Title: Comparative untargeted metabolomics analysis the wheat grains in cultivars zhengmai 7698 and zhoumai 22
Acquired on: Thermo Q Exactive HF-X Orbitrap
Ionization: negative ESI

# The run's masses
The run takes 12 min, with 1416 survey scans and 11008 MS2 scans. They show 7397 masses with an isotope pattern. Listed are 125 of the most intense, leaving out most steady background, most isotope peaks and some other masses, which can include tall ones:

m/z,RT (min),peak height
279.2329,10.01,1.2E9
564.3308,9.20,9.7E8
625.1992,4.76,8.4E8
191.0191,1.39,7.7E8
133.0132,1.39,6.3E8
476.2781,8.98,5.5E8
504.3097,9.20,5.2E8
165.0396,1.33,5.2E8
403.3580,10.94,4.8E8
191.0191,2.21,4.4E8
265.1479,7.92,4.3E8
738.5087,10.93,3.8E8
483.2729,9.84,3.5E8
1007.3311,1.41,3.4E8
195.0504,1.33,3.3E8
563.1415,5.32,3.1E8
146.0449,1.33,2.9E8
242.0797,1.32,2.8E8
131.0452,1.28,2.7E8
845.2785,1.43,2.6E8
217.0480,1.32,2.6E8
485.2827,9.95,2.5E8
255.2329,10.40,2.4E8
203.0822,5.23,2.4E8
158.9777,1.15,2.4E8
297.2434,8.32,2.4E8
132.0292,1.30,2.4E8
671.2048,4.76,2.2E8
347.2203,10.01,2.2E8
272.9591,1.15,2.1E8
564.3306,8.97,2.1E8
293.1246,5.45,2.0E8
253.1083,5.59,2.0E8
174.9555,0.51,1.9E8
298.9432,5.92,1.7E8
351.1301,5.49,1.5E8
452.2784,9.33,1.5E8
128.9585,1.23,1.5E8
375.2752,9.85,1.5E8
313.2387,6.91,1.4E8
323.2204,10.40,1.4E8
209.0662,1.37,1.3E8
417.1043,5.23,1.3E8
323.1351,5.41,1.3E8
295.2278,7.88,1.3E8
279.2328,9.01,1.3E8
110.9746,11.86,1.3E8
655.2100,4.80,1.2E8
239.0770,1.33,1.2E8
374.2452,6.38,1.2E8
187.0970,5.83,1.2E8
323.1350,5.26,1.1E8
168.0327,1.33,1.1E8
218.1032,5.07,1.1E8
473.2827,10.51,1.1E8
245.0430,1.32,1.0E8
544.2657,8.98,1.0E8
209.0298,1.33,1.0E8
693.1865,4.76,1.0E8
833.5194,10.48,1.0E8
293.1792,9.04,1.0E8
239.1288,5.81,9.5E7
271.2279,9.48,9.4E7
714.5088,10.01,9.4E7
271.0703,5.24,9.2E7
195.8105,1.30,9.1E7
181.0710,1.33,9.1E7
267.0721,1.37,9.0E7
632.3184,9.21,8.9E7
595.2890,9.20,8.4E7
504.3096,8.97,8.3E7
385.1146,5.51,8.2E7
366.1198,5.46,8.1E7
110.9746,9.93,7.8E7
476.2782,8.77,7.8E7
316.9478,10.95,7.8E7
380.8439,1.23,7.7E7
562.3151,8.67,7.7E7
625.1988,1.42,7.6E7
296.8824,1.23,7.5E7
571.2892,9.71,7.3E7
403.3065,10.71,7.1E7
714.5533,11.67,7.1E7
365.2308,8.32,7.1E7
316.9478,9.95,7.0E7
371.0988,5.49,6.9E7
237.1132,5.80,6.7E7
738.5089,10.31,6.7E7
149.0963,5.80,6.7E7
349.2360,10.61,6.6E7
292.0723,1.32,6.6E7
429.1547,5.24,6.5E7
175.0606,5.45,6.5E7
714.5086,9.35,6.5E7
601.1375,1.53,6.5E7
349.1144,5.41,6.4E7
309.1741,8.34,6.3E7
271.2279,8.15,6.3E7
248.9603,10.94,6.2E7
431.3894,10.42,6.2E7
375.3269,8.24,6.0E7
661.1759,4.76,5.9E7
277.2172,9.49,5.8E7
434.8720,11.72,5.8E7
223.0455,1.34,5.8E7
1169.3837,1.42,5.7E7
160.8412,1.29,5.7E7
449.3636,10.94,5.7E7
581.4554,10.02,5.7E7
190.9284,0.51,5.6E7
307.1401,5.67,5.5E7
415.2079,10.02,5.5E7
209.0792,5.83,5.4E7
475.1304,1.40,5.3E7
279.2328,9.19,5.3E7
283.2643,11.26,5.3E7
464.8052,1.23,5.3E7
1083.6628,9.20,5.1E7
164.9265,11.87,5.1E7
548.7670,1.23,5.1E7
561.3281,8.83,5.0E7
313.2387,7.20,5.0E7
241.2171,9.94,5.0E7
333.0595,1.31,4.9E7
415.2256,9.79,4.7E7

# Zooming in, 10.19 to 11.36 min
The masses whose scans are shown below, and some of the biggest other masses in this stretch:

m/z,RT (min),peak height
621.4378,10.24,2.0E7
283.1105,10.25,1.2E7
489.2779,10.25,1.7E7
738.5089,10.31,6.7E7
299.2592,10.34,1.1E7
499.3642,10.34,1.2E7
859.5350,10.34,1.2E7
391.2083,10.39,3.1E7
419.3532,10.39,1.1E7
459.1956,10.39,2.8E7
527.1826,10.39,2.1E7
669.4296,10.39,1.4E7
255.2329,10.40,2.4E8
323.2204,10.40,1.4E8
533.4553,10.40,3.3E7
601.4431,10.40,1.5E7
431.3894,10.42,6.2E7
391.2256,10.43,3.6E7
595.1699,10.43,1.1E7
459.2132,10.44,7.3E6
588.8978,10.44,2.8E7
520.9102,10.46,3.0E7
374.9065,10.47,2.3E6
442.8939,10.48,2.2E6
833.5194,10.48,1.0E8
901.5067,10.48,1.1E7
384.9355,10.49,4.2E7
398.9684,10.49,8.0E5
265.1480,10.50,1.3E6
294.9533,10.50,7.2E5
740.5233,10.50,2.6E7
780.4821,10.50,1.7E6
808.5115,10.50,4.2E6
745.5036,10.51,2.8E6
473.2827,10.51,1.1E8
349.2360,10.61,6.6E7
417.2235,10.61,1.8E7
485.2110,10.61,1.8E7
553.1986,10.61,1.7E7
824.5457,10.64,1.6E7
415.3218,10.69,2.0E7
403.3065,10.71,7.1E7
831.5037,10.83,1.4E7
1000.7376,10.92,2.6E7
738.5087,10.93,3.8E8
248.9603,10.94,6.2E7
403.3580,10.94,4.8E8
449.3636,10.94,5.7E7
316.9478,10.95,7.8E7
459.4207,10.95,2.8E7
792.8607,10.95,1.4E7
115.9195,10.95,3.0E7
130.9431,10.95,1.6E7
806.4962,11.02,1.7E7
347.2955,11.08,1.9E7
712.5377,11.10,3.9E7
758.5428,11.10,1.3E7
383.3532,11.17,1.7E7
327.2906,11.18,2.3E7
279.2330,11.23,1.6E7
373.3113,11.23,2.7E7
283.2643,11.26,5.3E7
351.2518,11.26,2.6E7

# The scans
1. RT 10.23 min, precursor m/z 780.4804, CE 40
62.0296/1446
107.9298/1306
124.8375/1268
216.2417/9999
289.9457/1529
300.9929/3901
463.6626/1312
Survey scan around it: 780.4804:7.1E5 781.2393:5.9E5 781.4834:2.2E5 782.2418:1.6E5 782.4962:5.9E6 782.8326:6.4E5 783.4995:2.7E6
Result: Best ion formula, uncertain: C42H71NO10P-. A better scan would help confirm this. Much of the strong signal is not assigned to this ion.

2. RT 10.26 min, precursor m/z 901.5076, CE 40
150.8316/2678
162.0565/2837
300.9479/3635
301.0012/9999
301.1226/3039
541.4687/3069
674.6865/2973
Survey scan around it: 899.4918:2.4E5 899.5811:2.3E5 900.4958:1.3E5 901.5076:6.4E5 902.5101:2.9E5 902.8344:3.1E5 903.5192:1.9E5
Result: Best ion formula, uncertain: C44H79NaO15P-. This ion alone may not settle the call.
Assigned peaks: 541.4687 = C31H67NaO3P-

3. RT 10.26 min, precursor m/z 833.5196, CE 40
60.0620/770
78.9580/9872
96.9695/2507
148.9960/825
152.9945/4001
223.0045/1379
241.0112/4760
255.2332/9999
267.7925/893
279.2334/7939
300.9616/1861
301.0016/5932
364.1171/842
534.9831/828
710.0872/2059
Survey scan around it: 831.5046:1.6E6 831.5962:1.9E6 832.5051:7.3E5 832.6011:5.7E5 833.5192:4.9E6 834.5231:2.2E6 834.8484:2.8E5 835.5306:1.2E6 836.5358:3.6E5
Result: Composition C43H78O13P-; not identified further. A better scan would help confirm this.

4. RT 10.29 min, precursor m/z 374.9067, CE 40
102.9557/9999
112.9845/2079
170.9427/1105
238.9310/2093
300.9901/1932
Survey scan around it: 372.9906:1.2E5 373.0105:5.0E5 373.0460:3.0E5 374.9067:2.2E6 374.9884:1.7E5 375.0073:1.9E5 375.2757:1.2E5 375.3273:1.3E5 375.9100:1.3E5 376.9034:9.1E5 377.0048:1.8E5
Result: Reads as salt cluster ion (C5H5O10ClNa5-). A better scan would help confirm this.

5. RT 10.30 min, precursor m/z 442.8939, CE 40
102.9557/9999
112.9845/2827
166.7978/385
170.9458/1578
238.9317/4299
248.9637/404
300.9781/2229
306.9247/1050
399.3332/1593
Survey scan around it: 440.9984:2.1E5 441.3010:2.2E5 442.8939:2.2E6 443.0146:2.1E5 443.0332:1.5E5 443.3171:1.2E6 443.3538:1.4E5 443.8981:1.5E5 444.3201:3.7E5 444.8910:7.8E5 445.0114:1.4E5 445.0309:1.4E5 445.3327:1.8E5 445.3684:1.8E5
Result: Likely inorganic or metal-containing ion.

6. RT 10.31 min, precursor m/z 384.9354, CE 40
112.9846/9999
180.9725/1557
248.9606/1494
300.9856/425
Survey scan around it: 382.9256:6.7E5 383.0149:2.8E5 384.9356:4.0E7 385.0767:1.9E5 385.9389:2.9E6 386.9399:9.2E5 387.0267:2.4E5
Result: Reads as salt cluster ion (C6O6F9Na2-).

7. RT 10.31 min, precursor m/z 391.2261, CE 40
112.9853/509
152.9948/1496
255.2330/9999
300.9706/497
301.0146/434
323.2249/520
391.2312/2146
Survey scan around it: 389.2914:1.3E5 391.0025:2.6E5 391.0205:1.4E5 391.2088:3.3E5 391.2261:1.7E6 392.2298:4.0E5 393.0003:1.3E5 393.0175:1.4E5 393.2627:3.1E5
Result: Best ion formula, uncertain: C19H36O6P-. This ion alone may not settle the call.

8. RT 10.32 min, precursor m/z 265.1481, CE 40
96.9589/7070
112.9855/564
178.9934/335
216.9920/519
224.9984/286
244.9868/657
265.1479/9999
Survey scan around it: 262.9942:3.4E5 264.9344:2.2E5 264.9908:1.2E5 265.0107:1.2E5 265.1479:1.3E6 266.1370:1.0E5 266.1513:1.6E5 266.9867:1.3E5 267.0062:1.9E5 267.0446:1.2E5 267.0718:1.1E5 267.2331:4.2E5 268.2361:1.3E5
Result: Formula candidates: C12H25O4S-, score 0.26.

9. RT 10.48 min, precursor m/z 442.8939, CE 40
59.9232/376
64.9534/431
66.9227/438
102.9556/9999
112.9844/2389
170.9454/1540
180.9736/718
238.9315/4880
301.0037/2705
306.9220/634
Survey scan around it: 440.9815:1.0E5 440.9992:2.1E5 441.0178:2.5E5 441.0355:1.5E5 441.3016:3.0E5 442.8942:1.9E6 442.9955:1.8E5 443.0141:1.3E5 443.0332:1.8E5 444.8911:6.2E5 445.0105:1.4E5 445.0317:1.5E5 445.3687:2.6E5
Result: Likely inorganic or metal-containing ion.

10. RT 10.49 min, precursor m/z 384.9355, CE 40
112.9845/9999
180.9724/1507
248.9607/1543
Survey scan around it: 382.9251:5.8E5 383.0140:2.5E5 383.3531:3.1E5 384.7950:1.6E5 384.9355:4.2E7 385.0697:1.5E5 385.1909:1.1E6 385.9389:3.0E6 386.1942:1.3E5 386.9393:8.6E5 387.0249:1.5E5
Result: Reads as salt cluster ion (C6O6F9Na2-).

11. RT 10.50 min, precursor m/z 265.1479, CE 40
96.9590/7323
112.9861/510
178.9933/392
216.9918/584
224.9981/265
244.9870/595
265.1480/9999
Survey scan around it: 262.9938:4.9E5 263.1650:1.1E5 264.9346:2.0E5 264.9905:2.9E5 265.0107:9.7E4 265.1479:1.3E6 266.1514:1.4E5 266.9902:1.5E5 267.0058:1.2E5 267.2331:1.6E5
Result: Formula candidates: C12H25O4S-, score 0.38.

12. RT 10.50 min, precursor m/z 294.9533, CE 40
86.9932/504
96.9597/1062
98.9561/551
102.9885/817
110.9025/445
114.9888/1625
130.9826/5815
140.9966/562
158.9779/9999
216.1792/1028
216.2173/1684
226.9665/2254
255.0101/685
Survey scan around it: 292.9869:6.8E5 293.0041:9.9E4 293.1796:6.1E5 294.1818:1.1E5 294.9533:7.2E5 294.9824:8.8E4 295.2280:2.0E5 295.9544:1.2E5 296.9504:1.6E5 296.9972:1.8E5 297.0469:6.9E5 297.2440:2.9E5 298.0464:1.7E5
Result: Likely inorganic or metal-containing ion.

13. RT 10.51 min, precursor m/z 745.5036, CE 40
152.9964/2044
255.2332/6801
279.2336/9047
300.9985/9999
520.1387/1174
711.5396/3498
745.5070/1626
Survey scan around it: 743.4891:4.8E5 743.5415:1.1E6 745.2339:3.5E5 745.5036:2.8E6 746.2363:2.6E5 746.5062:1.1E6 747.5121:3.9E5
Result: Composition C40H74O10P-; not identified further. A better scan would help confirm this.

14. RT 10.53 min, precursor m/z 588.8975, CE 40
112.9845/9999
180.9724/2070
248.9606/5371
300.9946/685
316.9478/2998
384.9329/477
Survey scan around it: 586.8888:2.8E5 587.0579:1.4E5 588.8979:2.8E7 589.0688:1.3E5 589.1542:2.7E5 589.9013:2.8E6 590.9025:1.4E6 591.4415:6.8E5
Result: Likely inorganic or metal-containing ion.

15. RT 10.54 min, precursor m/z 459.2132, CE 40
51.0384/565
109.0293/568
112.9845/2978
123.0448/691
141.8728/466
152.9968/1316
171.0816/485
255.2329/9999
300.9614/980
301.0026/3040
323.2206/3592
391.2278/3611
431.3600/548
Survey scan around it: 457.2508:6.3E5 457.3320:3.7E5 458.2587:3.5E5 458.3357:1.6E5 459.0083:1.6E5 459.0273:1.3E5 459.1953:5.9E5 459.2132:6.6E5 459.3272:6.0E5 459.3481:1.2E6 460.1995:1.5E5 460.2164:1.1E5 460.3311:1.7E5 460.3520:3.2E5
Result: Best ion formula, uncertain: C20H37NaO8P-. This ion alone may not settle the call. The spectrum may be mixed.

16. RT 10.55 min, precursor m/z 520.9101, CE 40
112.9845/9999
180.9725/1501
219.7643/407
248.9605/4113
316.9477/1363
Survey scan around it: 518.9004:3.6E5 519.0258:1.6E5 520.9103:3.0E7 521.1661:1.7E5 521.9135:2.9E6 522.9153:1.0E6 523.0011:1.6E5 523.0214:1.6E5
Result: Likely inorganic or metal-containing ion.

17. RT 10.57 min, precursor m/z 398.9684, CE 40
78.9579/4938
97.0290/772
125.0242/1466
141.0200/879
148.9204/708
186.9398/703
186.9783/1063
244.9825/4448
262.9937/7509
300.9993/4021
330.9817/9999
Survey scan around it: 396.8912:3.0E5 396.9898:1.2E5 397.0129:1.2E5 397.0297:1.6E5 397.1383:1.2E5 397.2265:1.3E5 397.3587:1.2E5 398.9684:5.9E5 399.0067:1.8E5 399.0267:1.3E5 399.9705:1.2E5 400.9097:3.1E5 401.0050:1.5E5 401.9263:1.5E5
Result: Likely inorganic or metal-containing ion.

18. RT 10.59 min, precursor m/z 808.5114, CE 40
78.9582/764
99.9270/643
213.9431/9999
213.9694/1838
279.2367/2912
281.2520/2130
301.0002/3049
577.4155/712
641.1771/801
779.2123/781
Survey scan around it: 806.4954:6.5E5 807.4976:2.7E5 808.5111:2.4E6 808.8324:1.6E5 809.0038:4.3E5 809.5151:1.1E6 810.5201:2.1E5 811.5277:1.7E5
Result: Best ion formula, uncertain: C42H76NNaO10P-. This ion alone may not settle the call. Much of the strong signal is not assigned to this ion.

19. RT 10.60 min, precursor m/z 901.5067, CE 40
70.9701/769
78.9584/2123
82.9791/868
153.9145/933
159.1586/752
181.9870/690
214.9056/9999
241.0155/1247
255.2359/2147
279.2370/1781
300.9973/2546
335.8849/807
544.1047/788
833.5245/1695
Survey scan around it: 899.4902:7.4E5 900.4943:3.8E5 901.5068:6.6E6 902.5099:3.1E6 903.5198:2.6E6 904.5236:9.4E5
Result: Composition C44H79NaO15P-; not identified further. This ion alone may not settle the call. Much of the strong signal is not assigned to this ion.

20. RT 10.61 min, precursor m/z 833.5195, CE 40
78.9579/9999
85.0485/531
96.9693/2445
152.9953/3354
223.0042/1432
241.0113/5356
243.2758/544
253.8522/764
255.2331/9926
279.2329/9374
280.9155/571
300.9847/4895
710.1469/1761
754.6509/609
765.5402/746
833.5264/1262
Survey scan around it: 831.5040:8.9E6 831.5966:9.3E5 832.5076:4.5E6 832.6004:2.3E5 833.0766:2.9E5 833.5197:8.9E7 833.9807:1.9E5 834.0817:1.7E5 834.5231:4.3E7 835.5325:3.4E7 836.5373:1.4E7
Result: C43H78O13P-; most likely C43H79O13P as [M-H]-. No structure assigned.

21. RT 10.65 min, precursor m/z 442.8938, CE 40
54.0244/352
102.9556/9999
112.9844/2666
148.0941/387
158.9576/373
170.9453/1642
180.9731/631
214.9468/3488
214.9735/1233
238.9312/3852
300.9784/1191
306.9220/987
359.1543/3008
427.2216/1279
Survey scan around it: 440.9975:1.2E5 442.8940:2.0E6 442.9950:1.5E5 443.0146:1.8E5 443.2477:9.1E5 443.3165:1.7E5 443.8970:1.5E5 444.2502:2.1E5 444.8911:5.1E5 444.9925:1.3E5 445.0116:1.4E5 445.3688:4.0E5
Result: Likely inorganic or metal-containing ion.

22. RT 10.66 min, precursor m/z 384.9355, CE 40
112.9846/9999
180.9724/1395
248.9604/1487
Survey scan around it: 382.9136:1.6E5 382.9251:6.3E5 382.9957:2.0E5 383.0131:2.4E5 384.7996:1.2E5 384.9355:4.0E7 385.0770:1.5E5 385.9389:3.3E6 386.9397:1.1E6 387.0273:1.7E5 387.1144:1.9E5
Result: Reads as salt cluster ion (C6O6F9Na2-).

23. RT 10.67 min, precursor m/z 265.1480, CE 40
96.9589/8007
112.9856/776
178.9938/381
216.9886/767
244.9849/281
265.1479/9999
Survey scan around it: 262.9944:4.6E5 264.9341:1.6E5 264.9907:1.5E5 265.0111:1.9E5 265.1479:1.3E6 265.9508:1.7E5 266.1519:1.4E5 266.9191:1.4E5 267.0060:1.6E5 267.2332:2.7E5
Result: Formula candidates: C12H25O4S-, score 0.26.

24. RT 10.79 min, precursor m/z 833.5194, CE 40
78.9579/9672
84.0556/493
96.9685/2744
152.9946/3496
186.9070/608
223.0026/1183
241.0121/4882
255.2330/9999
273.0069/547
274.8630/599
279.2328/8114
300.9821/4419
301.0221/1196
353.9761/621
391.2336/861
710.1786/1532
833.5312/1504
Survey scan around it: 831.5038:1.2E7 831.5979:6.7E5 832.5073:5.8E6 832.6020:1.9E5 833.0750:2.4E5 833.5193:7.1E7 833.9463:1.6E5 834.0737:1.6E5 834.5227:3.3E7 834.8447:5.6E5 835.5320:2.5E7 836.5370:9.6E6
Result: Composition C43H78O13P-; not identified further.

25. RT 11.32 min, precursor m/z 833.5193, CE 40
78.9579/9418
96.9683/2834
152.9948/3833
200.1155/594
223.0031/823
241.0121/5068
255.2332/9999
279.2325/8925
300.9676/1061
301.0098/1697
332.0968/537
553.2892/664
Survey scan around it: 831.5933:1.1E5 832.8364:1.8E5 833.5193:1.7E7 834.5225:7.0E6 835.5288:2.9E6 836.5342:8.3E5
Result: Composition C43H78O13P-; not identified further.
Assigned peaks: 301.0098 = C11H10O8P-; 152.9948 = C3H6O5P-; 96.9683 = H2O4P-; 78.9579 = O3P-

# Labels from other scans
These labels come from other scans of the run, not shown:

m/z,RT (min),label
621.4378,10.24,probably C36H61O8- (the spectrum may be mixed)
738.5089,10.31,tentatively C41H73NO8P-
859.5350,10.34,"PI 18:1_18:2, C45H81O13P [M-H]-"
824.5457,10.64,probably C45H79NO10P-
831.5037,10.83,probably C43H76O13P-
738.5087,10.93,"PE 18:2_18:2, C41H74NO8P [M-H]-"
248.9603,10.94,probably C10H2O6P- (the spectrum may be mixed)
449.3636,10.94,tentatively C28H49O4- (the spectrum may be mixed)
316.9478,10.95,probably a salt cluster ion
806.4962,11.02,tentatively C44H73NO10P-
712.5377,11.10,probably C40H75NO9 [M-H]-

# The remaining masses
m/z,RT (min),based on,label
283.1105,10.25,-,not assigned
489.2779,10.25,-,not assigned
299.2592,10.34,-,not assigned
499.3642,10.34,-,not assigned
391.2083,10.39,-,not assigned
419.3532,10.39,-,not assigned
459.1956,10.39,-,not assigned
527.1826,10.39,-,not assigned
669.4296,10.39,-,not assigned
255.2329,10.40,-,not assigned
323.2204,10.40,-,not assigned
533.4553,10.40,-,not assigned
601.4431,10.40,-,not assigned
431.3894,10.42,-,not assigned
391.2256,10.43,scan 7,tentatively C19H36O6P-
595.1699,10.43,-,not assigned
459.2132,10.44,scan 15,tentatively C20H37NaO8P- (the spectrum may be mixed)
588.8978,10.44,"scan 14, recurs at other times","probably an inorganic or metal-containing ion (perhaps background, or a peak's tail)"
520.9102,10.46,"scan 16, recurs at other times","probably an inorganic or metal-containing ion (perhaps background, or a peak's tail)"
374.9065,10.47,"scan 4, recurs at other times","probably a salt cluster ion (perhaps background, or a peak's tail)"
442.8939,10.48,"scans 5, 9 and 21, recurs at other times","probably an inorganic or metal-containing ion (perhaps background, or a peak's tail)"
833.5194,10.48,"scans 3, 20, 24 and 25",probably C43H79O13P [M-H]-
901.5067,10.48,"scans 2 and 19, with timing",probably [M-H+HCOONa]- of the molecule that gives 833.5194 (C43H79O13P)
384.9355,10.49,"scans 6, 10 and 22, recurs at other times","probably a salt cluster ion (perhaps background, or a peak's tail)"
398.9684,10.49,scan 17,probably an inorganic or metal-containing ion
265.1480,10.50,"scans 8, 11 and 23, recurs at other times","not assigned (perhaps background, or a peak's tail)"
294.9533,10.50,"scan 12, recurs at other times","probably an inorganic or metal-containing ion (perhaps background, or a peak's tail)"
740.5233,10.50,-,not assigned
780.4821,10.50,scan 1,tentatively C42H71NO10P- (the spectrum may be mixed)
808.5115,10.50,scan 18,tentatively C42H76NNaO10P- (the spectrum may be mixed)
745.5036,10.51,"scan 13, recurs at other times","probably C40H74O10P- (perhaps background, or a peak's tail)"
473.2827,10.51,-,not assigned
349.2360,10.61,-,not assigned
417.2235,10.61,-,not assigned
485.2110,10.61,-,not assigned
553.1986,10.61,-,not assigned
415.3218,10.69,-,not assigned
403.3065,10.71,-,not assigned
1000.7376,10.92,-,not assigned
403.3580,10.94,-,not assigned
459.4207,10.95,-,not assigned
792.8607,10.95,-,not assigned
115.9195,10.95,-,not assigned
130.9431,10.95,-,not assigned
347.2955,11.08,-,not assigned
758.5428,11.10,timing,probably [M+HCOO]- of the molecule that gives 712.5377 (C40H75NO9)
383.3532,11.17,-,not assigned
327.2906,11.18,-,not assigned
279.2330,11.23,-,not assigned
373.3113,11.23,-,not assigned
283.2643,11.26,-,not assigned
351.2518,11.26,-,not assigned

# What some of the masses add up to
- At 10.48 min, 2 masses probably come from one molecule, C43H79O13P: 833.5194 [M-H]- and 901.5067 [M-H+HCOONa]-.
- At 11.10 min, 2 masses probably come from one molecule, C40H75NO9: 712.5377 [M-H]- and 758.5428 [M+HCOO]-.